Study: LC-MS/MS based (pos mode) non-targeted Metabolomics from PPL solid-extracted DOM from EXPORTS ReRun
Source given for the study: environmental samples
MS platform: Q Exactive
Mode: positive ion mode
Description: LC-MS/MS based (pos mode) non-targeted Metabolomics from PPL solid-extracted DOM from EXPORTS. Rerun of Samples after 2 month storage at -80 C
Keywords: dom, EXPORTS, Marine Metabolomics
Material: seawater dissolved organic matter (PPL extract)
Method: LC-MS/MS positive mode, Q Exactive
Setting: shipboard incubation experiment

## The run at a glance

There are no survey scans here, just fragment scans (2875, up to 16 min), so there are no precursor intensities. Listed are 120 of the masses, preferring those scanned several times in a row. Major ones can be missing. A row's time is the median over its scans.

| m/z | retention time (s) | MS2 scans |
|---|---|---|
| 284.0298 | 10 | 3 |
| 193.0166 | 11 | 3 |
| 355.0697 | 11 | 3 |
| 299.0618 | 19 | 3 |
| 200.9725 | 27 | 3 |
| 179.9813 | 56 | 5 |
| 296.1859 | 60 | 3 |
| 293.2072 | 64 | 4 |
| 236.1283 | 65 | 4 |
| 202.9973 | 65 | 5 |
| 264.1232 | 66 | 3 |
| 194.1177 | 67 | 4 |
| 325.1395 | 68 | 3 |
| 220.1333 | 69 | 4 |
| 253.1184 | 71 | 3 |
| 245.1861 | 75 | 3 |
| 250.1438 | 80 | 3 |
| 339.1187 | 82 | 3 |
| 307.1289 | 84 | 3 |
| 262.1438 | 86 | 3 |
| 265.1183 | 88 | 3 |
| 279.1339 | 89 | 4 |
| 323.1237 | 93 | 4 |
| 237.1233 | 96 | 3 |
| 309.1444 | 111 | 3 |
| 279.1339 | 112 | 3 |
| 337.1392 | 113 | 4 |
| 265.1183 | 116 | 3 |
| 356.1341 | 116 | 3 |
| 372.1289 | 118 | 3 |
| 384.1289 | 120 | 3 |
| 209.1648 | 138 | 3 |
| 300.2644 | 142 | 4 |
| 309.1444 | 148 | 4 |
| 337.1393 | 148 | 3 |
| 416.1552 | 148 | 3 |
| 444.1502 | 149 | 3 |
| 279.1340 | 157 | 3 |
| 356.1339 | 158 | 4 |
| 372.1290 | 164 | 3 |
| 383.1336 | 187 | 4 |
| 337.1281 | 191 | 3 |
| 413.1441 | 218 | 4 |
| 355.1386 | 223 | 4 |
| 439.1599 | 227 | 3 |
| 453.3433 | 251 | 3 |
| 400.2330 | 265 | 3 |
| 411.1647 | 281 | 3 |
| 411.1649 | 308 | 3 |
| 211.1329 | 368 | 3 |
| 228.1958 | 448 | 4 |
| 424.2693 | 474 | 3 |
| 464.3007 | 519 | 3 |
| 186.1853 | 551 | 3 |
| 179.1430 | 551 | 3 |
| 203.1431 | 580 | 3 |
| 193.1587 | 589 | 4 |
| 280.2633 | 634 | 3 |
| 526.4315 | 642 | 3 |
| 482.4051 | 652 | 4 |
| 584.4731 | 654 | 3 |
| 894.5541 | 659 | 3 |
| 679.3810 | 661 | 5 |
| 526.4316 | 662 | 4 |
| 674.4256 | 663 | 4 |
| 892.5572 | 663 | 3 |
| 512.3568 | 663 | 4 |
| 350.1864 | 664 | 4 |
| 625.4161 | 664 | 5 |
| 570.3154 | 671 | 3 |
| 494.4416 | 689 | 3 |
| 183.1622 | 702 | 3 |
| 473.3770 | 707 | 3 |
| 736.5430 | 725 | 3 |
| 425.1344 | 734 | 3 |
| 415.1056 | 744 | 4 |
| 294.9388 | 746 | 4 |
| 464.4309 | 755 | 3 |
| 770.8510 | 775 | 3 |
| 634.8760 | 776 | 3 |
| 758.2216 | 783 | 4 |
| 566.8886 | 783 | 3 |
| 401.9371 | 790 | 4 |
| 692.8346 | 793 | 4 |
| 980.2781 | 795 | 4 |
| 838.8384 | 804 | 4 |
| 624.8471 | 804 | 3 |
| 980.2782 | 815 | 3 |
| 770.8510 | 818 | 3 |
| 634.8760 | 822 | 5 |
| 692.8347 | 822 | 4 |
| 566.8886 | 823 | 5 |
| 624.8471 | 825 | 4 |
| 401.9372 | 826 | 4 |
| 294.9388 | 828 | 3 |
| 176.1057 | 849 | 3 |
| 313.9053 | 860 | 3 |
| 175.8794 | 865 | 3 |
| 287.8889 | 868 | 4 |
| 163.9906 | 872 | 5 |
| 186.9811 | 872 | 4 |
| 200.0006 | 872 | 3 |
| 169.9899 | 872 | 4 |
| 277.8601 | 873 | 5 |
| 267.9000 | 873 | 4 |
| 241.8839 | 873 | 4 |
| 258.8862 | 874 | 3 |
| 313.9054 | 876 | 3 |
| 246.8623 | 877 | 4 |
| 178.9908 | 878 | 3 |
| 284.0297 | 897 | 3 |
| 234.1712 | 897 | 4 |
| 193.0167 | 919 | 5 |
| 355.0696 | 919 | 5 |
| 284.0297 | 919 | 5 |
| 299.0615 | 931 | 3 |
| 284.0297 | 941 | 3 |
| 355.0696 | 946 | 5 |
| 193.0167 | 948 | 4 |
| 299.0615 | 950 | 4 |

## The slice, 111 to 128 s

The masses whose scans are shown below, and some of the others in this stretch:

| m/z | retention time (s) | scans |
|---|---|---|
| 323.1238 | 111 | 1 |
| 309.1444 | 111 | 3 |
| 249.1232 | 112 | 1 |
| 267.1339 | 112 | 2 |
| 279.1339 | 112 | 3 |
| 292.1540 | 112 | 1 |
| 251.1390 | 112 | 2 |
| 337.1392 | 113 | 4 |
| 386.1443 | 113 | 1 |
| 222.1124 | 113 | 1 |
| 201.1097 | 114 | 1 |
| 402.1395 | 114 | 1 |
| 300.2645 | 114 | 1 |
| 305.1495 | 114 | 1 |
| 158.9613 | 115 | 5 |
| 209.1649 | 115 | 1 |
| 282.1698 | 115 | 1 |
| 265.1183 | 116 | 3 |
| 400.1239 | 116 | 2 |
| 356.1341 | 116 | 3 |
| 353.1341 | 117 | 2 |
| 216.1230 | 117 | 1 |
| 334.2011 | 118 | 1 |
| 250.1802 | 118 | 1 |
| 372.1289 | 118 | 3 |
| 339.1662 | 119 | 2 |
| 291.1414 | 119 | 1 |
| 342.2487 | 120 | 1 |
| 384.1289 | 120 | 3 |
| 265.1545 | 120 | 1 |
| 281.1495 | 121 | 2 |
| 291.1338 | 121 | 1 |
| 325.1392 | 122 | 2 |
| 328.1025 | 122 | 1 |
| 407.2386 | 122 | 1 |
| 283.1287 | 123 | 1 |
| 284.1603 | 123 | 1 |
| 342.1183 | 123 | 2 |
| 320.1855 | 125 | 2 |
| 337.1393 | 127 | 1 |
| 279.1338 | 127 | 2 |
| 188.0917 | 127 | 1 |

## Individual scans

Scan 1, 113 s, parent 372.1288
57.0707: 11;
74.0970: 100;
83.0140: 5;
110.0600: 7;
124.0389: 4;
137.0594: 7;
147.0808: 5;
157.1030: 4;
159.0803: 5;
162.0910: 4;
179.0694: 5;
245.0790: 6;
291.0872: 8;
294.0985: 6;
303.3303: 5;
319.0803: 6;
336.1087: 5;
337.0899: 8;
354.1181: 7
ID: C16H22NO9+; most likely C16H21NO9 as [M+H]+. No structure assigned. This scan alone may not settle the call.
Peak assignments: 336.1087 C16H18NO7+ (loss of 2 H2O) | 294.0985 C14H16NO6+ (loss of C2H6O3) | 291.0872 C15H15O6+ | 162.0910 C10H12NO+ | 159.0803 C11H11O+ | 147.0808 C10H11O+ | 137.0594 C8H9O2+ | 124.0389 C6H6NO2+ | 110.0600 C6H8NO+ | 74.0970 C4H12N+ | 57.0707 C4H9+

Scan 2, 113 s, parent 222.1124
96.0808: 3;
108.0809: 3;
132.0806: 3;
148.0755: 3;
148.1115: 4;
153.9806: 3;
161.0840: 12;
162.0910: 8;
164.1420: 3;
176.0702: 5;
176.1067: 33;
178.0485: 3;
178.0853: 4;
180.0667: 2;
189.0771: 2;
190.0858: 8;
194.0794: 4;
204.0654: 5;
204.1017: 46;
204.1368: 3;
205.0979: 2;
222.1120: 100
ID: C12H16NO3+; most likely C12H15NO3 as [M+H]+. No structure assigned.
Peak assignments: 222.1120 C12H16NO3+ (precursor) | 204.1017 C12H14NO2+ (loss of H2O) | 190.0858 C11H12NO2+ (loss of CH4O) | 180.0667 C9H10NO3+ (loss of C3H6) | 176.1067 C11H14NO+ (loss of CH2O2) | 176.0702 C10H10NO2+ (loss of C2H6O) | 162.0910 C10H12NO+ (loss of C2H4O2) | 161.0840 C10H11NO+• | 148.1115 C10H14N+ (loss of C2H2O3) | 148.0755 C9H10NO+ (loss of C3H6O2) | 132.0806 C9H10N+ (loss of C3H6O3) | 108.0809 C7H10N+ | 96.0808 C6H10N+

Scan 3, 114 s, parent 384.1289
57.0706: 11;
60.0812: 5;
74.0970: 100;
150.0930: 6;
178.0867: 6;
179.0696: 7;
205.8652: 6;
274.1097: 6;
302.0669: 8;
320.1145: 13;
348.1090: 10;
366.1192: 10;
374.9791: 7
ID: C17H22NO9+; most likely C17H21NO9 as [M+H]+. No structure assigned. This scan alone may not settle the call.
Peak assignments: 366.1192 C17H20NO8+ (loss of H2O) | 348.1090 C17H18NO7+ (loss of 2 H2O) | 320.1145 C16H18NO6+ (loss of CH2O2 + H2O) | 302.0669 C15H12NO6+ | 178.0867 C10H12NO2+ | 74.0970 C4H12N+ | 60.0812 C3H10N+ | 57.0706 C4H9+
Chance of each structure for C17H21NO9 [M+H]+: CC(=O)OC1C(=O)NC2OC(=O)C34CC(=O)OC3C(O)C(O)(C(C)(C)C)C214: 0.12 | not listed: 0.88

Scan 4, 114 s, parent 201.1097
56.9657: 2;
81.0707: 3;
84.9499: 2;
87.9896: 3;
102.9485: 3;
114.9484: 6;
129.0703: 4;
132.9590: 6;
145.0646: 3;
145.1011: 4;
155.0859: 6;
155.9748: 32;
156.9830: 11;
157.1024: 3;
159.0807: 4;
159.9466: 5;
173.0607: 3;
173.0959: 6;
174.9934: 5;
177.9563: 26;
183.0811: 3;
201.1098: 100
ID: Formula: undetermined. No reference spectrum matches.

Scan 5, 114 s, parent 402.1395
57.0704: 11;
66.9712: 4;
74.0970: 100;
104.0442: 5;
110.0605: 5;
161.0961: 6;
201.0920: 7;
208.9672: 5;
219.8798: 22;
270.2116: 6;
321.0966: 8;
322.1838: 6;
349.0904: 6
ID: Best ion formula, uncertain: C17H24NO10+. Another ion of the same compound would help confirm this.
Peak assignments: 201.0920 C13H13O2+ | 161.0961 C11H13O+ | 110.0605 C6H8NO+ | 74.0970 C4H12N+ | 57.0704 C4H9+

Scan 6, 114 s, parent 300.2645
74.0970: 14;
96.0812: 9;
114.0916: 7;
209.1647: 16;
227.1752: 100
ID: Best ion formula, uncertain: C16H34N3O2+.
Peak assignments: 227.1752 C12H23N2O2+ (loss of C4H11N) | 114.0916 C6H12NO+ | 96.0812 C6H10N+ | 74.0970 C4H12N+

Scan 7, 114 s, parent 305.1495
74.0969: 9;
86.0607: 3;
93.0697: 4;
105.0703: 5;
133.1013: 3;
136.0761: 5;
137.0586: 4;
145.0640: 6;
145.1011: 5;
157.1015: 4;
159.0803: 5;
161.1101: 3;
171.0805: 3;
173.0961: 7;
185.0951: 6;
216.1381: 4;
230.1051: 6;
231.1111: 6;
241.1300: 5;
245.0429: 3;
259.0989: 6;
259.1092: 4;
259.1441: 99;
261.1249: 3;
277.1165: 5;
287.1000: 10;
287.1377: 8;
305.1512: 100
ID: C16H21N2O4+; most likely C16H20N2O4 as [M+H]+. No structure assigned.
Peak assignments: 305.1512 C16H21N2O4+ (precursor) | 259.1441 C15H19N2O2+ (loss of CH2O2) | 216.1381 C14H18NO+ (loss of C2H3NO3) | 173.0961 C12H13O+ | 159.0803 C11H11O+ | 157.1015 C12H13+ | 145.1011 C11H13+ | 136.0761 C8H10NO+ | 105.0703 C8H9+ | 74.0969 C4H12N+

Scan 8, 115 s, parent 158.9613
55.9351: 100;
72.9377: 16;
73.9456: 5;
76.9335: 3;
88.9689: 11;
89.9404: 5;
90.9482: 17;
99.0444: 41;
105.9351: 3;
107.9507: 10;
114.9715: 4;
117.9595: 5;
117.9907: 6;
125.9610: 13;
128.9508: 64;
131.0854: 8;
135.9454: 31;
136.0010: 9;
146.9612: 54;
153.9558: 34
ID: Likely salt cluster ion.

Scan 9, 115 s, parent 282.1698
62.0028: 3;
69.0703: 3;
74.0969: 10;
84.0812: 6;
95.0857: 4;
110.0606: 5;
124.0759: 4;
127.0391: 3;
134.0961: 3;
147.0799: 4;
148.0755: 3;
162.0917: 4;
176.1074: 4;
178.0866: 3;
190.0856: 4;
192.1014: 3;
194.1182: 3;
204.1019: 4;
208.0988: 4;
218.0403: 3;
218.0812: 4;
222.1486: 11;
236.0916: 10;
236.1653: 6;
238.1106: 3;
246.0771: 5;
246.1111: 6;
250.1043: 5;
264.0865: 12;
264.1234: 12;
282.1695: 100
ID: C15H24NO4+; most likely C15H23NO4 as [M+H]+. No structure assigned.
Peak assignments: 282.1695 C15H24NO4+ (precursor) | 236.1653 C14H22NO2+ (loss of CH2O2) | 222.1486 C13H20NO2+ (loss of C2H4O2) | 204.1019 C12H14NO2+ | 194.1182 C11H16NO2+ (loss of C4H8O2) | 192.1014 C11H14NO2+ (loss of C4H10O2) | 178.0866 C10H12NO2+ | 176.1074 C11H14NO+ | 162.0917 C10H12NO+ | 148.0755 C9H10NO+ | 147.0799 C10H11O+ | 134.0961 C9H12N+ | 127.0391 C6H7O3+ | 124.0759 C7H10NO+ | 110.0606 C6H8NO+ | 95.0857 C7H11+ | 84.0812 C5H10N+ | 74.0969 C4H12N+ | 69.0703 C5H9+ | 62.0028 C4N+

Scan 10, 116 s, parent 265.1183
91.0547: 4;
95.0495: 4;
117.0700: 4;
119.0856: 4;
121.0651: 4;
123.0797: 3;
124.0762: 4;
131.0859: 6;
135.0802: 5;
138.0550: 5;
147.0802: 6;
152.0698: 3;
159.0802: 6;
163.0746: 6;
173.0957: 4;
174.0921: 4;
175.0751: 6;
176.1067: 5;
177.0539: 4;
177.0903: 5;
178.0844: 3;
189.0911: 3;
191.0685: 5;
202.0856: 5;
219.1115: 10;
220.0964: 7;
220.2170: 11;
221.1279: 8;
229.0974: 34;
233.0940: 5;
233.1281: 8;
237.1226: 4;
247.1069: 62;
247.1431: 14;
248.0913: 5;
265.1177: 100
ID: Ion formula C13H17N2O4+; adduct and structure open.

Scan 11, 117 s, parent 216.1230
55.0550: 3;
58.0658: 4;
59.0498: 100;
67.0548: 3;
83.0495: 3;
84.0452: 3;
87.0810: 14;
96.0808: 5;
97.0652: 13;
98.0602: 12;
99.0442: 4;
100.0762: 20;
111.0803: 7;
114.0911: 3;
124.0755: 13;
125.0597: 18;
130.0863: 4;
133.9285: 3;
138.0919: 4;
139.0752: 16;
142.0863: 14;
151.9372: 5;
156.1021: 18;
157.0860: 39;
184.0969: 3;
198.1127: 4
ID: C10H18NO4+; most likely C10H17NO4 as [M+H]+. No structure assigned.
Peak assignments: 157.0860 C8H13O3+ (loss of C2H5NO) | 156.1021 C8H14NO2+ (loss of C2H4O2) | 142.0863 C7H12NO2+ (loss of C3H6O2) | 139.0752 C8H11O2+ (loss of C2H7NO2) | 130.0863 C6H12NO2+ (loss of C4H6O2) | 125.0597 C7H9O2+ (loss of C3H9NO2) | 124.0755 C7H10NO+ (loss of C3H8O3) | 111.0803 C7H11O+ | 100.0762 C5H10NO+ | 98.0602 C5H8NO+ | 97.0652 C6H9O+ | 96.0808 C6H10N+ | 87.0810 C5H11O+ | 59.0498 C3H7O+ | 58.0658 C3H8N+

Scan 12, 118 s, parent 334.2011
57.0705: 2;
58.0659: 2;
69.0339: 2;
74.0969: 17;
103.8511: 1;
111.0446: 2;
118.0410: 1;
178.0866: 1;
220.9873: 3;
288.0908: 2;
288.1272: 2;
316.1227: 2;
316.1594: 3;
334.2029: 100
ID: Best ion formula, uncertain: C19H28NO4+.
Peak assignments: 334.2029 C19H28NO4+ (precursor) | 178.0866 C10H12NO2+ | 111.0446 C6H7O2+ | 74.0969 C4H12N+ | 69.0339 C4H5O+ | 58.0659 C3H8N+ | 57.0705 C4H9+

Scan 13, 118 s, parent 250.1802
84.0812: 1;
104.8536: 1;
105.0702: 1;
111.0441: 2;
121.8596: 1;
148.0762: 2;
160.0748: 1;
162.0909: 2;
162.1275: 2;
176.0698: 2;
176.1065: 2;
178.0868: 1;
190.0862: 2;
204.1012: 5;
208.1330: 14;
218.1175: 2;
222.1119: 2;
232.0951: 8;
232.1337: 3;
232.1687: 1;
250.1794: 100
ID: C15H24NO2+; most likely C15H23NO2 as [M+H]+. No structure assigned.
Peak assignments: 250.1794 C15H24NO2+ (precursor) | 208.1330 C12H18NO2+ (loss of C3H6) | 178.0868 C10H12NO2+ (loss of C5H12) | 176.1065 C11H14NO+ (loss of C4H10O) | 162.1275 C11H16N+ (loss of C4H8O2) | 162.0909 C10H12NO+ (loss of C5H12O) | 148.0762 C9H10NO+ | 111.0441 C6H7O2+ | 105.0702 C8H9+ | 84.0812 C5H10N+

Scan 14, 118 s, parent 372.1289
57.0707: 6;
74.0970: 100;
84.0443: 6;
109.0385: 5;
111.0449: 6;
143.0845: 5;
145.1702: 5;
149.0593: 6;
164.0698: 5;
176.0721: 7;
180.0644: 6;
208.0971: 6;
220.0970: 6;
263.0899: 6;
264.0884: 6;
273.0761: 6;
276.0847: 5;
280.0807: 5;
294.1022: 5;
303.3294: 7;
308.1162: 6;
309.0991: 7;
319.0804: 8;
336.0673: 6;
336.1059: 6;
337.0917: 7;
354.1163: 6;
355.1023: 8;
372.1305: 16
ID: Best ion formula, uncertain: C16H22NO9+.
Peak assignments: 372.1305 C16H22NO9+ (precursor) | 355.1023 C16H19O9+ (loss of NH3) | 337.0917 C16H17O8+ (loss of H2O + NH3) | 273.0761 C15H13O5+ | 220.0970 C12H14NO3+ | 208.0971 C11H14NO3+ | 149.0593 C9H9O2+ | 111.0449 C6H7O2+ | 57.0707 C4H9+

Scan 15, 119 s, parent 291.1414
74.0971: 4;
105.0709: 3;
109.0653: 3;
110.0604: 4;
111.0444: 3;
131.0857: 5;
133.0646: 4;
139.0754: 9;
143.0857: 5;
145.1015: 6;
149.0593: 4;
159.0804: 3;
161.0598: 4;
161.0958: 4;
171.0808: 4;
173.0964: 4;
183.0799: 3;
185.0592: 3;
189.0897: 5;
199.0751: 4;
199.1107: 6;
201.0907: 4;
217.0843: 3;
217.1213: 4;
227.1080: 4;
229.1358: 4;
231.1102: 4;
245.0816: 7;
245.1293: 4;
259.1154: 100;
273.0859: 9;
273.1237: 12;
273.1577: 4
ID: Precursor loses CH4O to 259.1154. Fragments with one fitting formula: 145.1015 C11H13+. Formula candidates: C17H23O2S+ 0.49. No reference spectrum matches.

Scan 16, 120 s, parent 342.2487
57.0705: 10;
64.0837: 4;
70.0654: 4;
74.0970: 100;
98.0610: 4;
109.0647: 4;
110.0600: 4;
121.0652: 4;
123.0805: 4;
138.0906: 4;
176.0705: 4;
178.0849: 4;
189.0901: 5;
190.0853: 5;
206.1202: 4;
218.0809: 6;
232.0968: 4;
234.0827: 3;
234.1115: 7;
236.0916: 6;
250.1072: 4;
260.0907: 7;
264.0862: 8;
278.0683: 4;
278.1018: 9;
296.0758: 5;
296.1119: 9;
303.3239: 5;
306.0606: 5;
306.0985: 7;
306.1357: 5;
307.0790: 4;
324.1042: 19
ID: Fragments with one fitting formula: 74.0970 C4H12N+, 57.0705 C4H9+. Formula: undetermined. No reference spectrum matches.

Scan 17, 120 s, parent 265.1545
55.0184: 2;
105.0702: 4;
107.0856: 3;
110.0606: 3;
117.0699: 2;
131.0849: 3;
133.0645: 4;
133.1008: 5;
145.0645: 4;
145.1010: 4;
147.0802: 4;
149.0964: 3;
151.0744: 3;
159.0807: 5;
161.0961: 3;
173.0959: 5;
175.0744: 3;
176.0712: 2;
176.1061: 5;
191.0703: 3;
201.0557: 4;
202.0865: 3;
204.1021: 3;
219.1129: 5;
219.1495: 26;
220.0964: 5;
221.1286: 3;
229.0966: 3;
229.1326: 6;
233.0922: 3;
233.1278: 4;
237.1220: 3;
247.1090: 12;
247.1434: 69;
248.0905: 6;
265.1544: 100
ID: Ion formula C14H21N2O3+; adduct and structure open.

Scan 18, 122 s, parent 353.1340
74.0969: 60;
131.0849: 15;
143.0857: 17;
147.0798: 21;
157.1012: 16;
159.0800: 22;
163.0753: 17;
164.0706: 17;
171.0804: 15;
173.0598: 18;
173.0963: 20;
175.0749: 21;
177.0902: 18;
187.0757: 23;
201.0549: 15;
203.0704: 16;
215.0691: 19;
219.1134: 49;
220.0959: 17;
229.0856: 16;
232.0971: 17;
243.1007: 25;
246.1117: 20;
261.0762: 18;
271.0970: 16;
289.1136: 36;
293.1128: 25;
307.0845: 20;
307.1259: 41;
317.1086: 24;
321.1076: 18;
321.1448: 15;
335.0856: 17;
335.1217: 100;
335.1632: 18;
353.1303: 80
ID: Ion formula C16H21N2O7+; adduct and structure open. Another ion of the same compound would help confirm this.
Peak assignments: 261.0762 C14H13O5+ (loss of C2H8N2O2) | 232.0971 C13H14NO3+ | 229.0856 C14H13O3+ | 219.1134 C12H15N2O2+ | 203.0704 C12H11O3+ | 201.0549 C12H9O3+ | 187.0757 C12H11O2+ | 175.0749 C11H11O2+ | 173.0963 C12H13O+ | 173.0598 C11H9O2+ | 171.0804 C12H11O+ | 164.0706 C9H10NO2+ | 163.0753 C10H11O2+ | 159.0800 C11H11O+ | 157.1012 C12H13+ | 147.0798 C10H11O+ | 143.0857 C11H11+ | 131.0849 C10H11+ | 74.0969 C4H12N+

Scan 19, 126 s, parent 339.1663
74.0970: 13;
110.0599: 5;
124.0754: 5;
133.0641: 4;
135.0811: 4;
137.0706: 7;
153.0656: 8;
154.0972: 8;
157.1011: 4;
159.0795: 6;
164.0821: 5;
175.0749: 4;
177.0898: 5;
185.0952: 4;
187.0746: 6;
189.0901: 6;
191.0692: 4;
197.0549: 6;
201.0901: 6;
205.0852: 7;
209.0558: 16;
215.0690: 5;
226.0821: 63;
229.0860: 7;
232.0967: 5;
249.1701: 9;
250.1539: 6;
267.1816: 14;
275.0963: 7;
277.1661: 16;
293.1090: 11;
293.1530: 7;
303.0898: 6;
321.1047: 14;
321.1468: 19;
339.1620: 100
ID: Fragments with one fitting formula: 157.1011 C12H13+, 135.0811 C9H11O+, 110.0599 C6H8NO+, 74.0970 C4H12N+. Formula: undetermined. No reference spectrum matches.

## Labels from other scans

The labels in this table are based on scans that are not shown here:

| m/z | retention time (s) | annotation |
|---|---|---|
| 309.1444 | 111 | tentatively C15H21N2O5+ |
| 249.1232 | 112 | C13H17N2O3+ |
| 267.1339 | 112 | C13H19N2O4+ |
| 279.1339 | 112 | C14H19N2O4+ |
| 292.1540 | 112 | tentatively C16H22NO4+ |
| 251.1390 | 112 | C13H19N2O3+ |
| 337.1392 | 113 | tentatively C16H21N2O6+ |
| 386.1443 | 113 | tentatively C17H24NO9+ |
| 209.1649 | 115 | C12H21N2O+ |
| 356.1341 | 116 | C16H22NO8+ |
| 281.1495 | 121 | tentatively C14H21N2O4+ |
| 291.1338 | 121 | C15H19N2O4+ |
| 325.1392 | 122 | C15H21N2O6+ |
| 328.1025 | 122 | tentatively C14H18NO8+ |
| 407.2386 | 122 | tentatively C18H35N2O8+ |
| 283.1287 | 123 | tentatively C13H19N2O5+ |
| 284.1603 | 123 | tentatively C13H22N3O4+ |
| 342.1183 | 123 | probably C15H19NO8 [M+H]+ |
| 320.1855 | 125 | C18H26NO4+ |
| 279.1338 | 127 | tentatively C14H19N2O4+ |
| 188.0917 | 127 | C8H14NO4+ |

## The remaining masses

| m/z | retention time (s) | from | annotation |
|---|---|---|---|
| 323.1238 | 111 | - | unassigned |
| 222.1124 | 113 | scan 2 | probably C12H15NO3 [M+H]+ |
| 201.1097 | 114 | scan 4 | unassigned |
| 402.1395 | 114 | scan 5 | tentatively C17H24NO10+ |
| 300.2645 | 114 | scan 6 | tentatively C16H34N3O2+ |
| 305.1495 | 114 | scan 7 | probably C16H20N2O4 [M+H]+ |
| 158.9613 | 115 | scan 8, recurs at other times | probably a salt cluster ion (perhaps background, or a peak's tail) |
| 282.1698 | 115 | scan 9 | probably C15H23NO4 [M+H]+ |
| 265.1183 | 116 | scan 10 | probably C13H17N2O4+ |
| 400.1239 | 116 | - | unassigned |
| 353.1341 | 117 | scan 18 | probably C16H21N2O7+ |
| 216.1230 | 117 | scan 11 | probably C10H17NO4 [M+H]+ |
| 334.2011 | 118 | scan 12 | tentatively C19H28NO4+ |
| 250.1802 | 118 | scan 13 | probably C15H23NO2 [M+H]+ |
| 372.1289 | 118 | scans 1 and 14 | probably C16H21NO9 [M+H]+ |
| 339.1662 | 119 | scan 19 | unassigned |
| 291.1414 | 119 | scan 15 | unassigned |
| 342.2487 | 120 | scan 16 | unassigned |
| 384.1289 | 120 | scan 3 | probably C17H21NO9 [M+H]+ |
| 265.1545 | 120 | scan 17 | probably C14H21N2O3+ |
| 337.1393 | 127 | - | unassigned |